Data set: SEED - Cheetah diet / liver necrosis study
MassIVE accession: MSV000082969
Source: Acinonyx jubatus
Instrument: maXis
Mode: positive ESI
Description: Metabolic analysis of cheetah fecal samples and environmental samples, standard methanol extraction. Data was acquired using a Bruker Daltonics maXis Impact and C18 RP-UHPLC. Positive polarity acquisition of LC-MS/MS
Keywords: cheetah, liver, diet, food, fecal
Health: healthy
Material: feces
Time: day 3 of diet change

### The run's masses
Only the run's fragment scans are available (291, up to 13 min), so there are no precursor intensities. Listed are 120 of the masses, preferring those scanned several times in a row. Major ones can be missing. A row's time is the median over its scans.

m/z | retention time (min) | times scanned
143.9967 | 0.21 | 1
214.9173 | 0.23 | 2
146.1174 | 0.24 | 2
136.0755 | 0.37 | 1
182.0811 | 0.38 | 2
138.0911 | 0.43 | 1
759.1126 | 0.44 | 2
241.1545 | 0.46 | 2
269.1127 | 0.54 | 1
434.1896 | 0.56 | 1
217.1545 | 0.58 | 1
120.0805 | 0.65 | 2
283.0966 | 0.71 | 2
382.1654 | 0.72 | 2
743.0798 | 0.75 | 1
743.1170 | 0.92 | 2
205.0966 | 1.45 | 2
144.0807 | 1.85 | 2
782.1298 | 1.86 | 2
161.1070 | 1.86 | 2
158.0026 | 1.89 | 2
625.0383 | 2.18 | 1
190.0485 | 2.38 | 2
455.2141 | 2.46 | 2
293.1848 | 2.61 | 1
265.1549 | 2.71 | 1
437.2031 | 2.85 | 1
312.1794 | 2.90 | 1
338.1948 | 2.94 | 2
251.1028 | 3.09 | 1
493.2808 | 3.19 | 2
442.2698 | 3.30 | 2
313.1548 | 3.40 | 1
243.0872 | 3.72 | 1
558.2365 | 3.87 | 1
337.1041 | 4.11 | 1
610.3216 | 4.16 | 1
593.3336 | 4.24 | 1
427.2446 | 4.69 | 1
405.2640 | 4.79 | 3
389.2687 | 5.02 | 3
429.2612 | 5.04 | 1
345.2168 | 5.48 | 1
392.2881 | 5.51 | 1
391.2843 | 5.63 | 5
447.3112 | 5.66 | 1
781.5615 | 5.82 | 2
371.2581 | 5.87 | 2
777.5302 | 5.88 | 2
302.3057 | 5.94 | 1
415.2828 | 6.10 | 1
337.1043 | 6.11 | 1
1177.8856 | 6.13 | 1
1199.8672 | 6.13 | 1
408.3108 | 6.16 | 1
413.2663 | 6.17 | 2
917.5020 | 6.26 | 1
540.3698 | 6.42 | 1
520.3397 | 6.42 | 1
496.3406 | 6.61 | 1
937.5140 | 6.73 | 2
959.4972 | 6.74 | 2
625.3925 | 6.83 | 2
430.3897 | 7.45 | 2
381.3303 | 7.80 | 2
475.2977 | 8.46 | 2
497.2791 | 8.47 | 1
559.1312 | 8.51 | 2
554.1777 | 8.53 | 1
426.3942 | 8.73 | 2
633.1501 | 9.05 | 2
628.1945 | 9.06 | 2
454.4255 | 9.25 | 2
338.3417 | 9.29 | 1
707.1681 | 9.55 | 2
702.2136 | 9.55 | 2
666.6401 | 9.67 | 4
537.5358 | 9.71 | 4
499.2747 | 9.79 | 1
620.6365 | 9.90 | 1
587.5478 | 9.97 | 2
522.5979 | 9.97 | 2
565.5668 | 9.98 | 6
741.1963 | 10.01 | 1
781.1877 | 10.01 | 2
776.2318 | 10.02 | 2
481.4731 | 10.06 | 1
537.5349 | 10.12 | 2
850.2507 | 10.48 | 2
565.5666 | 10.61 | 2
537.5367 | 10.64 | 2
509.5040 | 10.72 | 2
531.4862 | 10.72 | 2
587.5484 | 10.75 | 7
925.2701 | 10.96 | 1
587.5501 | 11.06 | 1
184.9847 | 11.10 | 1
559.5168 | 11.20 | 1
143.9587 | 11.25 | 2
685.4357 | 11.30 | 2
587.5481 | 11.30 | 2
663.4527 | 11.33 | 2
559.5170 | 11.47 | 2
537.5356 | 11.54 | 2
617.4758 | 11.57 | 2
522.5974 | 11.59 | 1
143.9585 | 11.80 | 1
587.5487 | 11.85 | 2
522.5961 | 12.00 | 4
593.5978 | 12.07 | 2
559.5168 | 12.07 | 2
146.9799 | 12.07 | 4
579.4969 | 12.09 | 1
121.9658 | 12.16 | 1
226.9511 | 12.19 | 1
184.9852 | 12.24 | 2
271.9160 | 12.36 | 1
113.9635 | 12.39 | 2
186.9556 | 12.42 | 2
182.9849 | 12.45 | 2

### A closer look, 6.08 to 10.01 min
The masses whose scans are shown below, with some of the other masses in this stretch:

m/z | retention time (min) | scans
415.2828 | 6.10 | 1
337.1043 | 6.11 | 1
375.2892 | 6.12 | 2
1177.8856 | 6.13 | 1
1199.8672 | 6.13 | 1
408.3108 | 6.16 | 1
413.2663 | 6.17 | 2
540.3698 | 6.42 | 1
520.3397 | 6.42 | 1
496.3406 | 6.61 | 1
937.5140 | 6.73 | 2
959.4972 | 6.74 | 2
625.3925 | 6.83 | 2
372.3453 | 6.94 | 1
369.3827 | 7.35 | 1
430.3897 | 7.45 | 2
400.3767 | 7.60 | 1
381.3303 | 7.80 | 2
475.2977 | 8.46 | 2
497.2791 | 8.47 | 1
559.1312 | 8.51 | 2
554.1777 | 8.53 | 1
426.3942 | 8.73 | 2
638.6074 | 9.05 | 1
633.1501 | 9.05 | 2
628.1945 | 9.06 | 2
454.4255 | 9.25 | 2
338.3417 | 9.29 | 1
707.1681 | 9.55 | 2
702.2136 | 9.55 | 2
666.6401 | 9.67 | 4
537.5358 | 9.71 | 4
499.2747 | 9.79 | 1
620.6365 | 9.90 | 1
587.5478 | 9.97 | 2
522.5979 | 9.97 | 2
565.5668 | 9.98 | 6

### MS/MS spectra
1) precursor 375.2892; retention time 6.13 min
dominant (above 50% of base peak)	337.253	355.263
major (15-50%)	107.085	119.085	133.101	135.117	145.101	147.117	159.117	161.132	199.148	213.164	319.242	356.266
Level 3: related to the [M+H-H2O]+ ion of cholic acid, CC(CCC(=O)O)C1CCC2C3C(O)CC4CC(O)CCC4(C)C3CC(O)C12C, with -O (-15.9949 Da). (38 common, 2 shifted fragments) That gives C24H39O3+. The scaffold is a hypothesis.
Assigned peaks:
- m/z 107.085 C8H11+
- m/z 119.085 C9H11+
- m/z 133.101 C10H13+
- m/z 135.117 C10H15+
- m/z 145.101 C11H13+
- m/z 147.117 C11H15+
- m/z 159.117 C12H15+
- m/z 161.132 C12H17+
- m/z 199.148 C15H19+ loss of C9H20O3
- m/z 213.164 C16H21+ loss of C8H18O3

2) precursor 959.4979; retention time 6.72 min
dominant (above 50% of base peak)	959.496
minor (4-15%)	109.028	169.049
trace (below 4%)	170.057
C49H76NaO17+; most likely C49H76O17 as [M+Na]+. No structure assigned. Another ion of the same compound would help confirm this.
Assigned peaks:
- m/z 109.028 C6H5O2+
- m/z 169.049 C8H9O4+
- m/z 170.057 C8H10O4+•
- m/z 959.496 C49H76NaO17+ precursor

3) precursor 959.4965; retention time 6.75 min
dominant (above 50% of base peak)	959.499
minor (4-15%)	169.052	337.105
Best ion formula, uncertain: C49H76NaO17+. Another ion of the same compound would help confirm this.

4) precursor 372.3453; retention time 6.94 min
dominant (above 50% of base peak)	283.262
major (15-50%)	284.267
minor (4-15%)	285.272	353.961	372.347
Best ion formula, uncertain: C22H46NO3+.
Assigned peaks:
- m/z 283.262 C18H35O2+ loss of C4H11NO
- m/z 372.347 C22H46NO3+ precursor

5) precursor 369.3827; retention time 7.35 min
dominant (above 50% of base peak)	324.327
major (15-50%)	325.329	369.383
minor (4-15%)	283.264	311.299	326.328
[M+H]+ of C23H48N2O; probably Stearamidopropyl dimethylamine, CCCCCCCCCCCCCCCCCC(=O)NCCCN(C)C or a near isomer. Likely class: Fatty Acyls.
Assigned peaks:
- m/z 324.327 C21H42NO+ loss of C2H7N
- m/z 369.383 C23H49N2O+ precursor

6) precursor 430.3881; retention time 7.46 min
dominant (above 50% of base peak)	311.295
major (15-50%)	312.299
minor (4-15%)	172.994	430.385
Best ion formula, uncertain: C25H52NO4+.
Assigned peaks:
- m/z 311.295 C20H39O2+ loss of C5H13NO2
- m/z 430.385 C25H52NO4+ precursor

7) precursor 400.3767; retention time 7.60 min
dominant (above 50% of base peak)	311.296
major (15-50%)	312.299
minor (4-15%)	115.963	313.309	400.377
The ion is C24H50NO3+. This scan alone may not settle the call.

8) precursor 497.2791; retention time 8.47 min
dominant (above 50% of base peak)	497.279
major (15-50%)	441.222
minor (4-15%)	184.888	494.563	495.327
Best ion formula, uncertain: C32H37N2O3+. This scan alone may not settle the call.

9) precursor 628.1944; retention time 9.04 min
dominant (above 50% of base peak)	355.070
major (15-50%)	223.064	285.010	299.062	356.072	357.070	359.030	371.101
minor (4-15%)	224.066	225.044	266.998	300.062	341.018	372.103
Reads as siloxane background ion.

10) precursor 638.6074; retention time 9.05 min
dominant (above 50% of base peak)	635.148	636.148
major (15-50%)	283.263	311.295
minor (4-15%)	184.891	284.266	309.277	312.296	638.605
Best ion formula, uncertain: C40H80NO4+. This scan alone may not settle the call. Some main peaks are unassigned, so the spectrum may be mixed.

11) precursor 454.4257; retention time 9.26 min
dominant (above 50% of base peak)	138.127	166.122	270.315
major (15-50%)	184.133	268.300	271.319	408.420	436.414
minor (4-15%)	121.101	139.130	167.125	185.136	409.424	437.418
Tentatively 10-(octadecylamino)-10-oxodecanoic acid, CCCCCCCCCCCCCCCCCCNC(=O)CCCCCCCCC(=O)O or a related isomer (C28H55NO3, [M+H]+). Likely class: Fatty Acyls.
Assigned peaks:
- m/z 121.101 C9H13+
- m/z 138.127 C9H16N+
- m/z 166.122 C10H16NO+
- m/z 184.133 C10H18NO2+
- m/z 268.300 C18H38N+ loss of C10H18O3
- m/z 270.315 C18H40N+ loss of C10H16O3
- m/z 408.420 C27H54NO+ loss of CH2O2
- m/z 436.414 C28H54NO2+ loss of H2O

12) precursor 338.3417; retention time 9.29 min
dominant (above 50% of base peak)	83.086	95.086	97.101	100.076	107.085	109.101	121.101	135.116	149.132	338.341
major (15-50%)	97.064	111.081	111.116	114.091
C22H44NO+; most likely C22H43NO as [M+H]+. No structure assigned. Likely class: Fatty Acyls.
Assigned peaks:
- m/z 83.086 C6H11+
- m/z 95.086 C7H11+
- m/z 97.064 C6H9O+
- m/z 97.101 C7H13+
- m/z 100.076 C5H10NO+
- m/z 107.085 C8H11+
- m/z 109.101 C8H13+
- m/z 111.081 C7H11O+
- m/z 111.116 C8H15+
- m/z 114.091 C6H12NO+
- m/z 121.101 C9H13+
- m/z 135.116 C10H15+
- m/z 149.132 C11H17+
- m/z 338.341 C22H44NO+ precursor

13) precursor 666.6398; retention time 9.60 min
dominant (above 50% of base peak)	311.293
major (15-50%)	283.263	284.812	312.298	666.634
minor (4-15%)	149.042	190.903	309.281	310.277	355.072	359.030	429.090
Reads as siloxane background ion. This scan alone may not settle the call.

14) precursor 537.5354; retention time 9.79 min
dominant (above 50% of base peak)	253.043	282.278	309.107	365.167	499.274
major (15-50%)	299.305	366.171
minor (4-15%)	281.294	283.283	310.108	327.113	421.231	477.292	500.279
The ion is C34H69N2O2+. Some main peaks are unassigned, so the spectrum may be mixed.

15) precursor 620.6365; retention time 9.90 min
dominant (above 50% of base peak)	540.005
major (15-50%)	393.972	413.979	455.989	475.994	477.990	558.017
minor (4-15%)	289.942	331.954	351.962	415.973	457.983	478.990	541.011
Reads as inorganic or metal-containing ion. This scan alone may not settle the call.

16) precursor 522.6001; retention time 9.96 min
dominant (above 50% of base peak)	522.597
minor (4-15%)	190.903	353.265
Best ion formula, uncertain: C36H76N+. This scan alone may not settle the call.

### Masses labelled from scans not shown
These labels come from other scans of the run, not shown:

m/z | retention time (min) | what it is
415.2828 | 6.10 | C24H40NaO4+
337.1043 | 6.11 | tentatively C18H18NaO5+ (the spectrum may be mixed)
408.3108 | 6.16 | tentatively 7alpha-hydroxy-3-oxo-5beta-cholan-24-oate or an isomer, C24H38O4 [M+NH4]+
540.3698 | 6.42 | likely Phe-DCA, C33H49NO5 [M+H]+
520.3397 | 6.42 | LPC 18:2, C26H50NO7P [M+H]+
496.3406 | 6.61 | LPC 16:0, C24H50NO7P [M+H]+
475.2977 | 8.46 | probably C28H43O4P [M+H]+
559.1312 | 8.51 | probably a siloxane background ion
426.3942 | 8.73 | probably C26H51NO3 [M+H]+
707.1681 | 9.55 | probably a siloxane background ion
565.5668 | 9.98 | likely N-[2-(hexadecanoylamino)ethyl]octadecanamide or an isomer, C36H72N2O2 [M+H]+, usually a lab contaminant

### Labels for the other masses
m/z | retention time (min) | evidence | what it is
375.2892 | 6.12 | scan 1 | C24H39O3+
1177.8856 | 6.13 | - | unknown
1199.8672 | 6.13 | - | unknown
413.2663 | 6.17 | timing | probably [M+Na]+ of the molecule that gives 408.3108 (tentatively 7alpha-hydroxy-3-oxo-5beta-cholan-24-oate or an isomer)
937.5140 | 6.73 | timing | probably [M+H]+ of the molecule that gives 959.4972 (C49H76O17)
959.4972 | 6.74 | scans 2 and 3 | probably C49H76O17 [M+Na]+
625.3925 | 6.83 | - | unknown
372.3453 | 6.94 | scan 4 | tentatively C22H46NO3+
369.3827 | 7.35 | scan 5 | likely Stearamidopropyl dimethylamine or an isomer, C23H48N2O [M+H]+, usually a lab contaminant
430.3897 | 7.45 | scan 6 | tentatively C25H52NO4+
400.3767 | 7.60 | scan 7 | probably C24H50NO3+
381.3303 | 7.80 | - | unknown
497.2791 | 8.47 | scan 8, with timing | tentatively C32H37N2O3+, though it may just be [M+Na]+ of the molecule that gives 475.2977 (C28H43O4P)
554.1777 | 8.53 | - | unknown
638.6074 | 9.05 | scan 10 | tentatively C40H80NO4+ (the spectrum may be mixed)
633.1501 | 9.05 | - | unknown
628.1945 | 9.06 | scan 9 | probably a siloxane background ion
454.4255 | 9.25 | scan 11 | tentatively 10-(octadecylamino)-10-oxodecanoic acid or an isomer, C28H55NO3 [M+H]+, usually a lab contaminant
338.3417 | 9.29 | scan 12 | probably C22H43NO [M+H]+
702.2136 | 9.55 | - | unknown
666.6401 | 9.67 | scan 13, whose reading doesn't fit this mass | unknown
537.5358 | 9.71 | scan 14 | probably C34H69N2O2+ (the spectrum may be mixed)
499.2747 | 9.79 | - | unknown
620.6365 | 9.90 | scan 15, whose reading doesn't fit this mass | unknown
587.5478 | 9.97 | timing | probably [M+Na]+ of the molecule that gives 565.5668 (likely N-[2-(hexadecanoylamino)ethyl]octadecanamide or an isomer), usually a lab contaminant
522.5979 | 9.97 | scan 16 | tentatively C36H76N+

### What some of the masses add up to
- At 6.16 min, 2 masses probably come from one molecule, tentatively 7alpha-hydroxy-3-oxo-5beta-cholan-24-oate or an isomer (C24H38O4): 408.3108 [M+NH4]+ and 413.2663 [M+Na]+.
- At 6.74 min, 2 masses probably come from one molecule, C49H76O17: 959.4972 [M+Na]+ and 937.5140 [M+H]+.
- At 9.98 min, 2 masses probably come from one molecule, likely N-[2-(hexadecanoylamino)ethyl]octadecanamide or an isomer (C36H72N2O2), usually a lab contaminant: 565.5668 [M+H]+ and 587.5478 [M+Na]+.